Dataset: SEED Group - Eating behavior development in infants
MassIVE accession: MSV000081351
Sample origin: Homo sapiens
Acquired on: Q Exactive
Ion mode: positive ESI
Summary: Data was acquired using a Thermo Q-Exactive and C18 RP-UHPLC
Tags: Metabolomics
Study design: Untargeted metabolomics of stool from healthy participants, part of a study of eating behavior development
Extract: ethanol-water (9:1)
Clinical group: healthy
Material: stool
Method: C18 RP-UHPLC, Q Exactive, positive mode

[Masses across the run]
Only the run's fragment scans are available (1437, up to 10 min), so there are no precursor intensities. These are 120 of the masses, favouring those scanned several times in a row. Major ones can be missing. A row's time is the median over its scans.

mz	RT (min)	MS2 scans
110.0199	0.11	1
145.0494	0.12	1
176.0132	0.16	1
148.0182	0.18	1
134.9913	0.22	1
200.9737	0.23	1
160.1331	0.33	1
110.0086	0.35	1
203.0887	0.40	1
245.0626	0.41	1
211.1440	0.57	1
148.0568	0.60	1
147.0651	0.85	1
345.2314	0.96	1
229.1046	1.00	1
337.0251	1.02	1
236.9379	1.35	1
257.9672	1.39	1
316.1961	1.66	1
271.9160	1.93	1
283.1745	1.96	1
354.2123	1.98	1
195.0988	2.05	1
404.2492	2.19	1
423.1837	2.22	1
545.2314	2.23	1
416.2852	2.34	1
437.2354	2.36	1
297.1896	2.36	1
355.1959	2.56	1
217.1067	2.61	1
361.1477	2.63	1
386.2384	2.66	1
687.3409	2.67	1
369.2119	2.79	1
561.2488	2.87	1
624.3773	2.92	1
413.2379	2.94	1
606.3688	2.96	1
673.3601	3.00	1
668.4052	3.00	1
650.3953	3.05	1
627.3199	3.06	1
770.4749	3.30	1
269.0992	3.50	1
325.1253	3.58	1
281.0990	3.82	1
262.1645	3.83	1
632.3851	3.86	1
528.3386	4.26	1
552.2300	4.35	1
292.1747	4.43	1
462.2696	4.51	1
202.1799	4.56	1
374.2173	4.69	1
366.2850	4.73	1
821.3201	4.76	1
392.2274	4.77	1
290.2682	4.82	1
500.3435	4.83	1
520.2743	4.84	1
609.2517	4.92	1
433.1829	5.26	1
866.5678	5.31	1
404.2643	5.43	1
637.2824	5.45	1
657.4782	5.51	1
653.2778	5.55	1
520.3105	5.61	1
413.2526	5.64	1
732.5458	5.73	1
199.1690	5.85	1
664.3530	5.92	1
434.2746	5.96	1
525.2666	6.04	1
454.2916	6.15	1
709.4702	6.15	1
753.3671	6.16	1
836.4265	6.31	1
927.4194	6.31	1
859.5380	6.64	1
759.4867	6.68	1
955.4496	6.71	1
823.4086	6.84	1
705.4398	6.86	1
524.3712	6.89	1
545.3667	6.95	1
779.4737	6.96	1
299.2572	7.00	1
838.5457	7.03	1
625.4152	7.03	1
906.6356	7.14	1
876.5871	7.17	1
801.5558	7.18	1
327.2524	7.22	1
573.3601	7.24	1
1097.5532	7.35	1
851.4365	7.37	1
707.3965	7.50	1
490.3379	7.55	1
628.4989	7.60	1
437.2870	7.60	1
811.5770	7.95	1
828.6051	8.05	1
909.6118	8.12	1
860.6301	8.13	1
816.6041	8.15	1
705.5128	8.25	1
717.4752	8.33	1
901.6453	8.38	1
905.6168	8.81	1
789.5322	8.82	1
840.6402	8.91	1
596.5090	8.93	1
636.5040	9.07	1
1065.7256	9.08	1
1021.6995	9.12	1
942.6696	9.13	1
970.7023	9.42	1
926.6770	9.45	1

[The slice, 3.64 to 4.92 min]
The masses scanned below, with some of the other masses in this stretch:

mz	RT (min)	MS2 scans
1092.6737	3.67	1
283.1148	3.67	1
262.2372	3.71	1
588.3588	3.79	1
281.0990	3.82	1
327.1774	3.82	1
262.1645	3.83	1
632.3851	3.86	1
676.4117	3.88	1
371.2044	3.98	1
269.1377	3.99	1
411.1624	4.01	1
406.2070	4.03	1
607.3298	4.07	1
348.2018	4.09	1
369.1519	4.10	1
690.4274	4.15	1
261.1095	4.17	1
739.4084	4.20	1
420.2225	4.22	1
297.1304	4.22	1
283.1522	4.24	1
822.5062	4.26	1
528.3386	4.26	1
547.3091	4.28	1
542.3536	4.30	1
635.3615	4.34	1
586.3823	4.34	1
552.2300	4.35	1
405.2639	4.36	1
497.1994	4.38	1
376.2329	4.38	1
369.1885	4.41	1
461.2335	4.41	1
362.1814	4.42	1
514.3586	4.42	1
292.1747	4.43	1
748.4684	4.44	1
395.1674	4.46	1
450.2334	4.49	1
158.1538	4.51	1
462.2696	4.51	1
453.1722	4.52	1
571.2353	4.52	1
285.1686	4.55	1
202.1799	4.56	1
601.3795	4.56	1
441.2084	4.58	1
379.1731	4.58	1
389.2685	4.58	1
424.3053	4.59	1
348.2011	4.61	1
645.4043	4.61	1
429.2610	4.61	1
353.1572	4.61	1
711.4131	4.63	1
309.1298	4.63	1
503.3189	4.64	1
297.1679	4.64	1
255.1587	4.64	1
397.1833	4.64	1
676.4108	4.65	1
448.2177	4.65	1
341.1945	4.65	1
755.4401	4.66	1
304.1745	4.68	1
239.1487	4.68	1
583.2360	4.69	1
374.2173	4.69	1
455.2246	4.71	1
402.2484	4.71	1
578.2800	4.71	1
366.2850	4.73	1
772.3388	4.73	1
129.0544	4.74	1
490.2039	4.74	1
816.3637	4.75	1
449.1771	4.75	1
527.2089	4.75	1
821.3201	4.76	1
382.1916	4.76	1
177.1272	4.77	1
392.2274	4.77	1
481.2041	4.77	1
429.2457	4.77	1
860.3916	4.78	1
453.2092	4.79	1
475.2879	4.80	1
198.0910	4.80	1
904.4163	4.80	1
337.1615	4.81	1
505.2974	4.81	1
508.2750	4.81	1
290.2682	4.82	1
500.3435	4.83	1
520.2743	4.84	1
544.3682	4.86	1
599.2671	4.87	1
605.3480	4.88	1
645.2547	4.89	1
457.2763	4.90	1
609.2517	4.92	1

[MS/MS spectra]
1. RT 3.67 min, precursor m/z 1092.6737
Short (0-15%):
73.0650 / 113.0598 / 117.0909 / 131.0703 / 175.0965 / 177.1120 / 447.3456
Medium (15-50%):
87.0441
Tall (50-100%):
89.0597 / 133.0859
[M+NH4]+ of C48H98O25, probably OCCOCCOCCOCCOCCOCCOCCOCCOCCOCCOCCOCCOCCOCCOCCOCCOCCOCCOCCOCCOCCOCCOCCOCCO. Confidence 0.71.
Structure candidates for C48H98O25 [M+NH4]+, most likely first: OCCOCCOCCOCCOCCOCCOCCOCCOCCOCCOCCOCCOCCOCCOCCOCCOCCOCCOCCOCCOCCOCCOCCOCCO: 0.71; not listed: 0.29
Peak assignments: m/z 73.0650 C4H9O+; m/z 87.0441 C4H7O2+; m/z 89.0597 C4H9O2+; m/z 131.0703 C6H11O3+; m/z 177.1120 C8H17O4+; m/z 447.3456 C28H47O4+

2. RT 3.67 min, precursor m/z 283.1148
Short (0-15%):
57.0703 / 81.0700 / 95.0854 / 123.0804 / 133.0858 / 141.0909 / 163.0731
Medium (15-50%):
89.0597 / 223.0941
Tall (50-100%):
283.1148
Ion C12H20NaO6+, likely [M+Na]+ of C12H20O6; structure open. Confidence 0.88.
Peak assignments: m/z 57.0703 C4H9+; m/z 81.0700 C6H9+; m/z 89.0597 C4H9O2+; m/z 95.0854 C7H11+; m/z 123.0804 C8H11O+; m/z 141.0909 C8H13O2+; m/z 163.0731 C8H12NaO2+; m/z 223.0941 C10H16NaO4+ (loss of C2H4O2); m/z 283.1148 precursor

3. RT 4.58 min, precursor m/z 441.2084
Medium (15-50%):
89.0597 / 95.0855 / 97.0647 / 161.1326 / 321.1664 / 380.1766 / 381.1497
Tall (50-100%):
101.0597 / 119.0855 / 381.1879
Mass differences fit C2H4O2 to 381.1879. Small ions: 161.1326 C12H17+, 119.0855 C9H11+, 101.0597 C5H9O2+, 97.0647 C6H9O+, 95.0855 C7H11+, 89.0597 C4H9O2+. Commonly read as 89.0597 (polyethylene glycol unit), though other structures fit. Candidate ion formulas, none certain: C17H33N2O11+ 0.11.

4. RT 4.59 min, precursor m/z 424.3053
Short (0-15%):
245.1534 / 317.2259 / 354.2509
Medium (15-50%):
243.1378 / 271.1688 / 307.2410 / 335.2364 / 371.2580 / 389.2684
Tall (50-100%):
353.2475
[M+NH4]+ of C24H38O5; best candidate, uncertain: 7-Ketodeoxycholic acid, CC(CCC(=O)O)C1CCC2C3C(=O)CC4CC(O)CCC4(C)C3CC(O)C12C. Confidence 0.65. Likely class: Steroids and steroid derivatives.
Structure candidates for C24H38O5 [M+NH4]+, most likely first: 7-Ketodeoxycholic acid, CC(CCC(=O)O)C1CCC2C3C(=O)CC4CC(O)CCC4(C)C3CC(O)C12C: 0.65; not listed: 0.35
Peak assignments: m/z 307.2410 C23H31+; m/z 335.2364 C24H31O+; m/z 353.2475 C24H33O2+; m/z 371.2580 C24H35O3+ (loss of 2 H2O + NH3); m/z 389.2684 C24H37O4+ (loss of H2O + NH3)

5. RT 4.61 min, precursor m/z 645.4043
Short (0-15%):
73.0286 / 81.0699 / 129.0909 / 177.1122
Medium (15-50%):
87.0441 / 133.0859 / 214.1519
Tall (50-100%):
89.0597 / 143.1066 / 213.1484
[M+H]+ of C30H60O14; best candidate, uncertain: CCCCCC(=O)OCCOCCOCCOCCOCCOCCOCCOCCOCCOCCOCCOCCO. Confidence 0.54.
Structure candidates for C30H60O14 [M+H]+, most likely first: CCCCCC(=O)OCCOCCOCCOCCOCCOCCOCCOCCOCCOCCOCCOCCO: 0.54; not listed: 0.46
Peak assignments: m/z 73.0286 C3H5O2+; m/z 81.0699 C6H9+; m/z 87.0441 C4H7O2+; m/z 89.0597 C4H9O2+; m/z 129.0909 C7H13O2+; m/z 143.1066 C8H15O2+; m/z 177.1122 C8H17O4+; m/z 213.1484 C12H21O3+

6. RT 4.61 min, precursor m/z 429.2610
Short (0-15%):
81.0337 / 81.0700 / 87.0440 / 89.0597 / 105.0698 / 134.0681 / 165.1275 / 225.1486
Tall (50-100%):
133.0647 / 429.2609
Elutes with scan 4, and together they fit one molecule, C24H38O5, as [M+NH4]+ there and [M+Na]+ here. That would make the ion C24H38NaO5+.
Peak assignments: m/z 105.0698 C8H9+; m/z 133.0647 C9H9O+; m/z 165.1275 C11H17O+; m/z 225.1486 C13H21O3+; m/z 429.2609 precursor

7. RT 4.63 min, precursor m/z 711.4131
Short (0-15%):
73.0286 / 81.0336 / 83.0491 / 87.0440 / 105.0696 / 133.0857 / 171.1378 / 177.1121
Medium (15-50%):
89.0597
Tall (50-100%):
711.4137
Ion C32H64NaO15+, likely [M+Na]+ of C32H64O15; structure open. This ion alone may not settle the call. Confidence 0.77.
Peak assignments: m/z 73.0286 C3H5O2+; m/z 81.0336 C5H5O+; m/z 83.0491 C5H7O+; m/z 87.0440 C4H7O2+; m/z 89.0597 C4H9O2+; m/z 105.0696 C8H9+; m/z 171.1378 C10H19O2+; m/z 177.1121 C8H17O4+; m/z 711.4137 precursor

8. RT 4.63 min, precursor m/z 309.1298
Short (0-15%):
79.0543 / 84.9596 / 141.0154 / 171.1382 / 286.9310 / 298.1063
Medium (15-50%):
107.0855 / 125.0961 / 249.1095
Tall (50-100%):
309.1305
Tentative composition C14H22NaO6+. Confidence 0.56.
Peak assignments: m/z 79.0543 C6H7+; m/z 107.0855 C8H11+; m/z 125.0961 C8H13O+; m/z 141.0154 C4H6NaO4+; m/z 171.1382 C10H19O2+; m/z 249.1095 C12H18NaO4+ (loss of C2H4O2); m/z 309.1305 precursor

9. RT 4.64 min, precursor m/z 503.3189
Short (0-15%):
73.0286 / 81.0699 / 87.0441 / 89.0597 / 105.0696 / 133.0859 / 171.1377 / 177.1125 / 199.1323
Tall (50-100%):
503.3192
Ion C24H48NaO9+, likely [M+Na]+ of C24H48O9; structure open. This ion alone may not settle the call. Confidence 0.76.
Peak assignments: m/z 73.0286 C3H5O2+; m/z 81.0699 C6H9+; m/z 87.0441 C4H7O2+; m/z 89.0597 C4H9O2+; m/z 105.0696 C8H9+; m/z 171.1377 C10H19O2+; m/z 177.1125 C8H17O4+; m/z 199.1323 C11H19O3+; m/z 503.3192 precursor

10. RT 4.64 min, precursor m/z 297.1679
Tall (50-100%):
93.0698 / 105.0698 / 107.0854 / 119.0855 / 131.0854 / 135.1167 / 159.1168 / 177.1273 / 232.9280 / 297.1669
Tentative composition C14H26NaO5+. A better scan would help confirm this. Confidence 0.61.
Peak assignments: m/z 93.0698 C7H9+; m/z 105.0698 C8H9+; m/z 107.0854 C8H11+; m/z 119.0855 C9H11+; m/z 131.0854 C10H11+; m/z 135.1167 C10H15+; m/z 159.1168 C12H15+; m/z 177.1273 C12H17O+; m/z 297.1669 precursor

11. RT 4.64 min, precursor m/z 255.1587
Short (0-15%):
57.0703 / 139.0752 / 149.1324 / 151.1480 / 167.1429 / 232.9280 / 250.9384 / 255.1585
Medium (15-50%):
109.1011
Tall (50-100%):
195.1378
Ion C14H23O4+, likely [M+H]+ of C14H22O4; structure open. Confidence 0.88.
Peak assignments: m/z 57.0703 C4H9+; m/z 109.1011 C8H13+; m/z 139.0752 C8H11O2+; m/z 149.1324 C11H17+; m/z 151.1480 C11H19+; m/z 167.1429 C11H19O+ (loss of C3H4O3); m/z 195.1378 C12H19O2+ (loss of C2H4O2); m/z 255.1585 precursor

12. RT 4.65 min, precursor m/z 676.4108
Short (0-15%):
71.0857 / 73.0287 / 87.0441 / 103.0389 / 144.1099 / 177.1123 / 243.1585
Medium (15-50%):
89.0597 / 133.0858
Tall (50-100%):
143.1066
[M+NH4]+ of C30H58O15, probably CCCCCC(=O)OCCOCCOCCOCCOCCOCCOCCOCCOCCOCCOCCOCC(=O)O. Confidence 0.73. Likely class: Carboxylic acids and derivatives.
Structure candidates for C30H58O15 [M+NH4]+, most likely first: CCCCCC(=O)OCCOCCOCCOCCOCCOCCOCCOCCOCCOCCOCCOCC(=O)O: 0.73; not listed: 0.27
Peak assignments: m/z 73.0287 C3H5O2+; m/z 87.0441 C4H7O2+; m/z 89.0597 C4H9O2+; m/z 103.0389 C4H7O3+; m/z 143.1066 C8H15O2+; m/z 177.1123 C8H17O4+

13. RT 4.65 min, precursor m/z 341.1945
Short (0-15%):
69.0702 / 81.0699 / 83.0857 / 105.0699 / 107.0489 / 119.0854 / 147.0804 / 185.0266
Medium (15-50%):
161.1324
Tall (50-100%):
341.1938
Tentative composition C16H30NaO6+. The call may need more than this one scan. Confidence 0.50.
Peak assignments: m/z 69.0702 C5H9+; m/z 81.0699 C6H9+; m/z 83.0857 C6H11+; m/z 105.0699 C8H9+; m/z 107.0489 C7H7O+; m/z 119.0854 C9H11+; m/z 147.0804 C10H11O+; m/z 161.1324 C12H17+; m/z 341.1938 precursor

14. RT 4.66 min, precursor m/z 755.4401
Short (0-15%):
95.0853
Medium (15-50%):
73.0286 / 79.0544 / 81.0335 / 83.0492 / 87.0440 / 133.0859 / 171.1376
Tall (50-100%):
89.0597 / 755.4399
Ion C34H68NaO16+, likely [M+Na]+ of C34H68O16; structure open. This ion alone may not settle the call. Confidence 0.77.
Peak assignments: m/z 73.0286 C3H5O2+; m/z 79.0544 C6H7+; m/z 81.0335 C5H5O+; m/z 83.0492 C5H7O+; m/z 87.0440 C4H7O2+; m/z 89.0597 C4H9O2+; m/z 95.0853 C7H11+; m/z 171.1376 C10H19O2+; m/z 755.4399 precursor

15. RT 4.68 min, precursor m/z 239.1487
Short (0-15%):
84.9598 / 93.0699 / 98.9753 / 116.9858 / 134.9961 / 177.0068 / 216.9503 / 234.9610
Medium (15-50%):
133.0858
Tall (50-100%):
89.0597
[M+H]+ of C10H22O6, probably pentaethylene glycol, OCCOCCOCCOCCOCCO. Confidence 0.83. Likely class: Organooxygen compounds.
Structure candidates for C10H22O6 [M+H]+, most likely first: pentaethylene glycol, OCCOCCOCCOCCOCCO: 0.83; not listed: 0.17
Peak assignments: m/z 89.0597 C4H9O2+; m/z 93.0699 C7H9+

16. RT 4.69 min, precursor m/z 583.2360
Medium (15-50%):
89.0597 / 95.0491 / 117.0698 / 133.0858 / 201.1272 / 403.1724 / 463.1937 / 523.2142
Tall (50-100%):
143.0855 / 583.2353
Tentative composition C26H40NaO13+. Confidence 0.74.
Peak assignments: m/z 89.0597 C4H9O2+; m/z 95.0491 C6H7O+; m/z 117.0698 C9H9+; m/z 143.0855 C11H11+; m/z 201.1272 C14H17O+; m/z 403.1724 C20H28NaO7+; m/z 463.1937 C22H32NaO9+; m/z 523.2142 C24H36NaO11+ (loss of C2H4O2); m/z 583.2353 precursor

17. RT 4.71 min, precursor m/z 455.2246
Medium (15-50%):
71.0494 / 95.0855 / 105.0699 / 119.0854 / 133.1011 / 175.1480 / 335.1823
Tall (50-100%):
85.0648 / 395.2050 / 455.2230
Ion C21H36NaO9+, likely [M+Na]+ of C21H36O9; structure open. Confidence 0.78.
Peak assignments: m/z 71.0494 C4H7O+; m/z 85.0648 C5H9O+; m/z 95.0855 C7H11+; m/z 105.0699 C8H9+; m/z 119.0854 C9H11+; m/z 175.1480 C13H19+; m/z 335.1823 C17H28NaO5+; m/z 395.2050 C19H32NaO7+ (loss of C2H4O2); m/z 455.2230 precursor

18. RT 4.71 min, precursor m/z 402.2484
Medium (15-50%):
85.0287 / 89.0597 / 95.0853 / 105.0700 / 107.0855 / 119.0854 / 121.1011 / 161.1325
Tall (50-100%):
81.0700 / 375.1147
Tentative composition C20H36NO7+. This ion alone may not settle the call. Confidence 0.75.
Peak assignments: m/z 81.0700 C6H9+; m/z 85.0287 C4H5O2+; m/z 89.0597 C4H9O2+; m/z 95.0853 C7H11+; m/z 105.0700 C8H9+; m/z 107.0855 C8H11+; m/z 119.0854 C9H11+; m/z 121.1011 C9H13+; m/z 161.1325 C12H17+

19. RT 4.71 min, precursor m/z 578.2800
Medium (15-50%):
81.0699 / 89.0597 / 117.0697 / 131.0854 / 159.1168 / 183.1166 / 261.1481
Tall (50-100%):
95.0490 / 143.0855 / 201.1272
Ion C26H44NO13+, likely [M+NH4]+ of C26H40O13; structure open. Confidence 0.87.
Peak assignments: m/z 81.0699 C6H9+; m/z 89.0597 C4H9O2+; m/z 95.0490 C6H7O+; m/z 117.0697 C9H9+; m/z 131.0854 C10H11+; m/z 143.0855 C11H11+; m/z 159.1168 C12H15+; m/z 183.1166 C14H15+; m/z 201.1272 C14H17O+; m/z 261.1481 C16H21O3+

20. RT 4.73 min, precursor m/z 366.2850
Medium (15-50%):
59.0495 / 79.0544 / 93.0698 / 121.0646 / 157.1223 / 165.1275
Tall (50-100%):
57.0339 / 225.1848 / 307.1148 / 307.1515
Ion C18H40NO6+, likely [M+NH4]+ of C18H36O6; structure open. Confidence 0.89.
Structure candidates for C18H36O6 [M+NH4]+, most likely first: 1,5,9,13,17,21-hexaoxacyclotetracosane, C1COCCCOCCCOCCCOCCCOCCCOC1: 0.08; CC1COC(C)COC(C)COC(C)COC(C)COC(C)CO1: 0.06; C=CCOCC(C)OCC(C)OCC(C)OCC(C)OCC(C)O: 0.04; not listed: 0.82
Peak assignments: m/z 57.0339 C3H5O+; m/z 59.0495 C3H7O+; m/z 79.0544 C6H7+; m/z 93.0698 C7H9+; m/z 121.0646 C8H9O+; m/z 157.1223 C9H17O2+; m/z 165.1275 C11H17O+

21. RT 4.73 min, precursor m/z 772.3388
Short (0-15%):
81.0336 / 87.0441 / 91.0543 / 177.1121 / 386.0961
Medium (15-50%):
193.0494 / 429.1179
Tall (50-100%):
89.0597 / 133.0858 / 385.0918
Tentative composition C36H54NO17+. Confidence 0.59.
Structure candidates for C36H50O17 [M+NH4]+, most likely first: O=C(OCCOCCOCCOCCO)c1ccc(C(=O)OCCOCCOC(=O)c2ccc(C(=O)OCCOCCOCCOCCO)cc2)cc1 (in silico): 0.10; not listed: 0.90
Peak assignments: m/z 81.0336 C5H5O+; m/z 87.0441 C4H7O2+; m/z 89.0597 C4H9O2+; m/z 91.0543 C7H7+; m/z 177.1121 C8H17O4+; m/z 193.0494 C10H9O4+; m/z 385.0918 C20H17O8+

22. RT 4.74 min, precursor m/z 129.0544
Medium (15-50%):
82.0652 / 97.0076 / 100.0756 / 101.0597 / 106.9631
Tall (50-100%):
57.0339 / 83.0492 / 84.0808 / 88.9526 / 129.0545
Mass differences fit CO to 101.0597, CH2O2 to 83.0492. Small ions: 101.0597 C5H9O2+, 83.0492 C5H7O+, 57.0339 C3H5O+.

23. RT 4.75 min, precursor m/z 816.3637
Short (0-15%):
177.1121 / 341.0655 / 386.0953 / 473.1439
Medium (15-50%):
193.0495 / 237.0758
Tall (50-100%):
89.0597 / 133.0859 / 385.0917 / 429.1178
Ion C38H58NO18+, likely [M+NH4]+ of C38H54O18; structure open. Confidence 0.78.
Peak assignments: m/z 89.0597 C4H9O2+; m/z 177.1121 C8H17O4+; m/z 193.0495 C10H9O4+; m/z 237.0758 C12H13O5+; m/z 341.0655 C18H13O7+; m/z 385.0917 C20H17O8+; m/z 429.1178 C22H21O9+

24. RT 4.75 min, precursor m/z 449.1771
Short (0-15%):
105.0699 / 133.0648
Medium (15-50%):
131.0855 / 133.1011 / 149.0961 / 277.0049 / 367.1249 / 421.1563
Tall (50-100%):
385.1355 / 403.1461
Small ions: 149.0961 C10H13O+, 131.0855 C10H11+, 105.0699 C8H9+. Candidate ion formulas, none certain: C18H29N2O11+ 0.22.

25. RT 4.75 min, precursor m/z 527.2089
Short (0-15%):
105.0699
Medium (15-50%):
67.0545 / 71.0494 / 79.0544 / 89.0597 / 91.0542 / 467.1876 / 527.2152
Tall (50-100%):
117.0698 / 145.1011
Mass differences fit C2H4O2 to 467.1876. Small ions: 145.1011 C11H13+, 117.0698 C9H9+, 105.0699 C8H9+, 91.0542 C7H7+, 89.0597 C4H9O2+, 79.0544 C6H7+, 71.0494 C4H7O+, 67.0545 C5H7+. Commonly read as 91.0542 (benzyl or tropylium), 89.0597 (polyethylene glycol unit), though other structures fit. Candidate ion formulas, none certain: C20H35N2O14+ 0.44.

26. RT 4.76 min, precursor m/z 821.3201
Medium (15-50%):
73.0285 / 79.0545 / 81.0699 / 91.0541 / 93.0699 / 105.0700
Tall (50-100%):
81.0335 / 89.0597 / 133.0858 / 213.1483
Elutes with scan 23, and together they fit one molecule, C38H54O18, as [M+NH4]+ there and [M+Na]+ here. The ion is then C38H54NaO18+.
Peak assignments: m/z 73.0285 C3H5O2+; m/z 79.0545 C6H7+; m/z 81.0335 C5H5O+; m/z 81.0699 C6H9+; m/z 89.0597 C4H9O2+; m/z 91.0541 C7H7+; m/z 93.0699 C7H9+; m/z 105.0700 C8H9+; m/z 213.1483 C12H21O3+

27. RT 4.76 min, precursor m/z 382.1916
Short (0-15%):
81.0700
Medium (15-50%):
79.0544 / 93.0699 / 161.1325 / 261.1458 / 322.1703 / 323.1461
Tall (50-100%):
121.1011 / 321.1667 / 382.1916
Ion C18H30NaO7+, likely [M+Na]+ of C18H30O7; structure open. The selected precursor is its M+1 isotope peak. Confidence 0.92.

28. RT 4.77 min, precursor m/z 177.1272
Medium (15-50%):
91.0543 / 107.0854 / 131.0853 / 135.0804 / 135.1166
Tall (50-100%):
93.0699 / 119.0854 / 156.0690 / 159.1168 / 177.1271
The ion is C12H17O+. Confidence 1.00.
Peak assignments: m/z 91.0543 C7H7+ (loss of C5H10O); m/z 93.0699 C7H9+ (loss of C5H8O); m/z 107.0854 C8H11+ (loss of C4H6O); m/z 119.0854 C9H11+ (loss of C3H6O); m/z 131.0853 C10H11+ (loss of C2H6O); m/z 135.0804 C9H11O+ (loss of C3H6); m/z 135.1166 C10H15+ (loss of C2H2O); m/z 159.1168 C12H15+ (loss of H2O); m/z 177.1271 precursor

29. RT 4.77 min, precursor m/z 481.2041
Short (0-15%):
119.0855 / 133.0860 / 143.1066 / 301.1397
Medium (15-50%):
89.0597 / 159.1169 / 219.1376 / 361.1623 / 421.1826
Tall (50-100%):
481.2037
Ion C22H34NaO10+, likely [M+Na]+ of C22H34O10; structure open. Confidence 0.82.
Peak assignments: m/z 89.0597 C4H9O2+; m/z 119.0855 C9H11+; m/z 143.1066 C8H15O2+; m/z 159.1169 C12H15+; m/z 219.1376 C14H19O2+; m/z 361.1623 C18H26NaO6+; m/z 421.1826 C20H30NaO8+ (loss of C2H4O2); m/z 481.2037 precursor

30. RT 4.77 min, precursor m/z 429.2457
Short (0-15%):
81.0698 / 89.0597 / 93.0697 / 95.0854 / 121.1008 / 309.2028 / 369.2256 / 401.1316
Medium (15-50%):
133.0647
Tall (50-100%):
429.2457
Mass differences fit C2H4O2 to 369.2256. Small ions: 121.1008 C9H13+, 95.0854 C7H11+, 93.0697 C7H9+, 89.0597 C4H9O2+, 81.0698 C6H9+.

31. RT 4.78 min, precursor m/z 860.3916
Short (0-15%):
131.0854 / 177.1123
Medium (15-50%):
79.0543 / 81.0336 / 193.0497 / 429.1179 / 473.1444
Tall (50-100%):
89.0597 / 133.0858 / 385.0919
Ion C40H62NO19+, likely [M+NH4]+ of C40H58O19; structure open. Confidence 0.79.
Peak assignments: m/z 79.0543 C6H7+; m/z 81.0336 C5H5O+; m/z 89.0597 C4H9O2+; m/z 131.0854 C10H11+; m/z 177.1123 C8H17O4+; m/z 193.0497 C10H9O4+; m/z 385.0919 C20H17O8+; m/z 429.1179 C22H21O9+; m/z 473.1444 C24H25O10+

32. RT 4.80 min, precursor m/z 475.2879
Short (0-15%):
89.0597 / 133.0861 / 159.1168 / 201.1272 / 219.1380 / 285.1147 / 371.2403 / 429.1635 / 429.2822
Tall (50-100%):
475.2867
Tentative composition C28H43O4S+. A better scan would help confirm this. Confidence 0.80.
Peak assignments: m/z 159.1168 C12H15+; m/z 201.1272 C14H17O+; m/z 219.1380 C14H19O2+; m/z 285.1147 C14H21O4S+; m/z 371.2403 C24H35OS+; m/z 429.2822 C27H41O2S+ (loss of CH2O2); m/z 475.2867 precursor

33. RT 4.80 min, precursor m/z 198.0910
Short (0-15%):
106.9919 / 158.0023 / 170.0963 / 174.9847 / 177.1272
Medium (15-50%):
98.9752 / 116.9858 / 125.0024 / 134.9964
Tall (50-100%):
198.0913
Reads as calcium adduct ion (CaC7H16N3O+). Confidence 0.51.

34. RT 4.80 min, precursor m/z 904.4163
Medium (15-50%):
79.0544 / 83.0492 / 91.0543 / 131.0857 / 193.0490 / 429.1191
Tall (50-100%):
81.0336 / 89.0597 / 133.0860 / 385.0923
Tentative composition C42H66NO20+. Confidence 0.68.
Peak assignments: m/z 79.0544 C6H7+; m/z 81.0336 C5H5O+; m/z 83.0492 C5H7O+; m/z 89.0597 C4H9O2+; m/z 91.0543 C7H7+; m/z 131.0857 C10H11+; m/z 193.0490 C10H9O4+; m/z 385.0923 C20H17O8+; m/z 429.1191 C22H21O9+

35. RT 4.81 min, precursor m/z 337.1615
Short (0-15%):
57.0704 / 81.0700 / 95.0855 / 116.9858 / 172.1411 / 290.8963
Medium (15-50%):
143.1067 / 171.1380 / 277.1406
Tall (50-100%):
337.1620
Ion C16H26NaO6+, likely [M+Na]+ of C16H26O6; structure open. Confidence 0.90.
Peak assignments: m/z 57.0704 C4H9+; m/z 81.0700 C6H9+; m/z 95.0855 C7H11+; m/z 143.1067 C8H15O2+; m/z 171.1380 C10H19O2+; m/z 277.1406 C14H22NaO4+ (loss of C2H4O2); m/z 337.1620 precursor

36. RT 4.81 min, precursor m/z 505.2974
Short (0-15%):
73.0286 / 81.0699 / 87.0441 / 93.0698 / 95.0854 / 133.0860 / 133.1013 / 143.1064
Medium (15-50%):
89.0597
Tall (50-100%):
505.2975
Small ions: 143.1064 C8H15O2+, 95.0854 C7H11+, 93.0698 C7H9+, 89.0597 C4H9O2+, 87.0441 C4H7O2+, 81.0699 C6H9+, 73.0286 C3H5O2+. Commonly read as 89.0597 (polyethylene glycol unit), though other structures fit.

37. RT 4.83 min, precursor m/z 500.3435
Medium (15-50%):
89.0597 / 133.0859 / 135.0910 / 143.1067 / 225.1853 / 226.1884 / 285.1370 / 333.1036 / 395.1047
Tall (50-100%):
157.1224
[M+NH4]+ of C23H46O10, probably CCCCCCC(=O)OCCOCCOCCOCCOCCOCCOCCOCCO. Confidence 0.71.
Structure candidates for C23H46O10 [M+NH4]+, most likely first: CCCCCCC(=O)OCCOCCOCCOCCOCCOCCOCCOCCO: 0.71; not listed: 0.29
Peak assignments: m/z 89.0597 C4H9O2+; m/z 143.1067 C8H15O2+; m/z 157.1224 C9H17O2+; m/z 225.1853 C14H25O2+

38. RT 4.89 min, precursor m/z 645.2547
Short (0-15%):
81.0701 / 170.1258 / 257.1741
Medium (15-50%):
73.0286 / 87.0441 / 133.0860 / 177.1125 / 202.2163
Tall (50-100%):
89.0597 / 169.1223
Small ions: 169.1223 C10H17O2+, 89.0597 C4H9O2+, 87.0441 C4H7O2+, 81.0701 C6H9+, 73.0286 C3H5O2+. Commonly read as 89.0597 (polyethylene glycol unit), though other structures fit. Candidate ion formulas, none certain: C34H37N4O9+ 0.11.

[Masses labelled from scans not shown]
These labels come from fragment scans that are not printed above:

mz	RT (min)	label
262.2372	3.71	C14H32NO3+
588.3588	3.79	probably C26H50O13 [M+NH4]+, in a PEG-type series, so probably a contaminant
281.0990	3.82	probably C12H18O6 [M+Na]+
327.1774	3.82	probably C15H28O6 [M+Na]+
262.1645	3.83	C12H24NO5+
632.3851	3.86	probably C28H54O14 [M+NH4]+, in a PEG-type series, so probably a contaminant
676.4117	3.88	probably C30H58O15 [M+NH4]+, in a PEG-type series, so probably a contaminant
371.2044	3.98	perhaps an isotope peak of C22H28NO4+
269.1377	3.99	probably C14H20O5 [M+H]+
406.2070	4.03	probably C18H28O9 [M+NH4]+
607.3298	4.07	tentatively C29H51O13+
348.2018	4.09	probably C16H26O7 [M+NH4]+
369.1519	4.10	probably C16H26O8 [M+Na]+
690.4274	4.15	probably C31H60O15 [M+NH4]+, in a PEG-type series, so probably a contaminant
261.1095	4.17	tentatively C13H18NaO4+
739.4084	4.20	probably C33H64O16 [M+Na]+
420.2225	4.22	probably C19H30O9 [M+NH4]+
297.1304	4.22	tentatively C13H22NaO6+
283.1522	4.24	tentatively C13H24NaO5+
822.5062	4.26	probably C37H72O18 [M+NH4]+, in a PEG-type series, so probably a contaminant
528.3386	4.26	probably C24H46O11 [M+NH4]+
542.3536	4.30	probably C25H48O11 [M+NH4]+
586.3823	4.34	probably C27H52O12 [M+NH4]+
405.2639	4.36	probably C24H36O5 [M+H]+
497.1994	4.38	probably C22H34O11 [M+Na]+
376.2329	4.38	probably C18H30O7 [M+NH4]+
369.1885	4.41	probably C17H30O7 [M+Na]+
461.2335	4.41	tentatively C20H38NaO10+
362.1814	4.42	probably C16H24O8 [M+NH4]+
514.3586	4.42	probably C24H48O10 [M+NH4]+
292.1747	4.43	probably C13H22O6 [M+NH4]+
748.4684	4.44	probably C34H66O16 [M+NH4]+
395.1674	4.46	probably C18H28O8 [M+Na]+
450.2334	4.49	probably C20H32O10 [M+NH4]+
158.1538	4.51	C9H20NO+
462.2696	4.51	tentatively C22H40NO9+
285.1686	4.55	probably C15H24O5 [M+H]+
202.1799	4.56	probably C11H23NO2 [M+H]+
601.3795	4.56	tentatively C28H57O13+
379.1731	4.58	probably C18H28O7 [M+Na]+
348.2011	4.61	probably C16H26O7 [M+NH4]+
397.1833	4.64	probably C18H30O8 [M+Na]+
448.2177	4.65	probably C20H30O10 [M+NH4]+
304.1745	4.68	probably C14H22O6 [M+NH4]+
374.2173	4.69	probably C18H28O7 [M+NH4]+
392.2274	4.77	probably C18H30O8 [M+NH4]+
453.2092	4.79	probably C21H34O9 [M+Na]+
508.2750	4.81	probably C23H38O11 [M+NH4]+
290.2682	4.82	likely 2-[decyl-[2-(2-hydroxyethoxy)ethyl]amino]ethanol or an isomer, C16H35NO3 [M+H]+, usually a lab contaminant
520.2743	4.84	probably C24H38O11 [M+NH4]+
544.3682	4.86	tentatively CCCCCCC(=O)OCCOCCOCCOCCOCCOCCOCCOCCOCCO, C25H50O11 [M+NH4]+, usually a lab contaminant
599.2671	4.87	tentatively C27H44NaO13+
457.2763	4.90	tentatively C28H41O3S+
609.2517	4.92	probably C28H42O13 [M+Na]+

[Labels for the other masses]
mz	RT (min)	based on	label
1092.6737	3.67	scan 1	likely OCCOCCOCCOCCOCCOCCOCCOCCOCCOCCOCCOCCOCCOCCOCCOCCOCCOCCOCCOCCOCCOCCOCCOCCO, C48H98O25 [M+NH4]+, usually a lab contaminant
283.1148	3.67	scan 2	probably C12H20O6 [M+Na]+
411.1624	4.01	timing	probably [M+Na]+ of the molecule that gives 406.2070 (C18H28O9)
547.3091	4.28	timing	probably [M+Na]+ of the molecule that gives 542.3536 (C25H48O11)
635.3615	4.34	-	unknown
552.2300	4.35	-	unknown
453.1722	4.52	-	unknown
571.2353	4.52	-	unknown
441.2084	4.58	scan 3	unknown
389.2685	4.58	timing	probably [M+H-H2O]+ of the molecule that gives 424.3053 (tentatively 7-Ketodeoxycholic acid)
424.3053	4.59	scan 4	tentatively 7-Ketodeoxycholic acid, C24H38O5 [M+NH4]+
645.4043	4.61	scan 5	tentatively CCCCCC(=O)OCCOCCOCCOCCOCCOCCOCCOCCOCCOCCOCCOCCO, C30H60O14 [M+H]+, usually a lab contaminant
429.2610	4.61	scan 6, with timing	probably [M+Na]+ of the molecule that gives 424.3053 (tentatively 7-Ketodeoxycholic acid)
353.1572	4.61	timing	probably [M+Na]+ of the molecule that gives 348.2011 (C16H26O7)
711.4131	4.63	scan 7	probably C32H64O15 [M+Na]+
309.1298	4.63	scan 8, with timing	probably [M+Na]+ of the molecule that gives 304.1745 (C14H22O6)
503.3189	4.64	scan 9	probably C24H48O9 [M+Na]+
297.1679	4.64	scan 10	tentatively C14H26NaO5+
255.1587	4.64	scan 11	probably C14H22O4 [M+H]+
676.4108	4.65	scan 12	likely CCCCCC(=O)OCCOCCOCCOCCOCCOCCOCCOCCOCCOCCOCCOCC(=O)O, C30H58O15 [M+NH4]+, usually a lab contaminant
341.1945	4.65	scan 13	tentatively C16H30NaO6+
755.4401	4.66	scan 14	probably C34H68O16 [M+Na]+
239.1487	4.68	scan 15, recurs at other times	likely pentaethylene glycol, C10H22O6 [M+H]+, usually a lab contaminant (perhaps background, or a peak's tail)
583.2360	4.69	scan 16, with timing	probably [M+Na]+ of the molecule that gives 578.2800 (C26H40O13)
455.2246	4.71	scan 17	probably C21H36O9 [M+Na]+
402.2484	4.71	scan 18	tentatively C20H36NO7+
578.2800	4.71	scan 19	probably C26H40O13 [M+NH4]+
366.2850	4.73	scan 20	probably C18H36O6 [M+NH4]+
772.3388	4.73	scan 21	tentatively C36H54NO17+
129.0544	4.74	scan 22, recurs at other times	unknown (perhaps background, or a peak's tail)
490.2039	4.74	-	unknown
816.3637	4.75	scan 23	probably C38H54O18 [M+NH4]+
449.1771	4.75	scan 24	unknown
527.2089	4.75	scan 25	unknown
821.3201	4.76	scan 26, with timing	probably [M+Na]+ of the molecule that gives 816.3637 (C38H54O18)
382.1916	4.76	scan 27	perhaps an isotope peak of C18H30NaO7+
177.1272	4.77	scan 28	C12H17O+
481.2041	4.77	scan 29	probably C22H34O10 [M+Na]+
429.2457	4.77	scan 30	unknown
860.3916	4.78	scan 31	probably C40H58O19 [M+NH4]+
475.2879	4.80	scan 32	tentatively C28H43O4S+
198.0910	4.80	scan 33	probably a calcium adduct ion
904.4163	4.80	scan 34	tentatively C42H66NO20+
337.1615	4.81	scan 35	probably C16H26O6 [M+Na]+
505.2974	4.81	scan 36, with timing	probably [M+Na]+ of the molecule that gives 500.3435 (likely CCCCCCC(=O)OCCOCCOCCOCCOCCOCCOCCOCCO), usually a lab contaminant
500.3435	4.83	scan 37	likely CCCCCCC(=O)OCCOCCOCCOCCOCCOCCOCCOCCO, C23H46O10 [M+NH4]+, usually a lab contaminant
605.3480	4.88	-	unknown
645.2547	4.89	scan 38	unknown

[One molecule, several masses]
- At 4.03 min, 2 masses probably come from one molecule, C18H28O9: 406.2070 [M+NH4]+ and 411.1624 [M+Na]+.
- At 4.30 min, 2 masses probably come from one molecule, C25H48O11: 542.3536 [M+NH4]+ and 547.3091 [M+Na]+.
- At 4.59 min, 3 masses probably come from one molecule, tentatively 7-Ketodeoxycholic acid (C24H38O5): 424.3053 [M+NH4]+, 429.2610 [M+Na]+ and 389.2685 [M+H-H2O]+.
- At 4.61 min, 2 masses probably come from one molecule, C16H26O7: 348.2011 [M+NH4]+ and 353.1572 [M+Na]+.
- At 4.68 min, 2 masses probably come from one molecule, C14H22O6: 304.1745 [M+NH4]+ and 309.1298 [M+Na]+.
- At 4.71 min, 2 masses probably come from one molecule, C26H40O13: 578.2800 [M+NH4]+ and 583.2360 [M+Na]+.
- At 4.75 min, 2 masses probably come from one molecule, C38H54O18: 816.3637 [M+NH4]+ and 821.3201 [M+Na]+.
- At 4.83 min, 2 masses probably come from one molecule, likely CCCCCCC(=O)OCCOCCOCCOCCOCCOCCOCCOCCO (C23H46O10), usually a lab contaminant: 500.3435 [M+NH4]+ and 505.2974 [M+Na]+.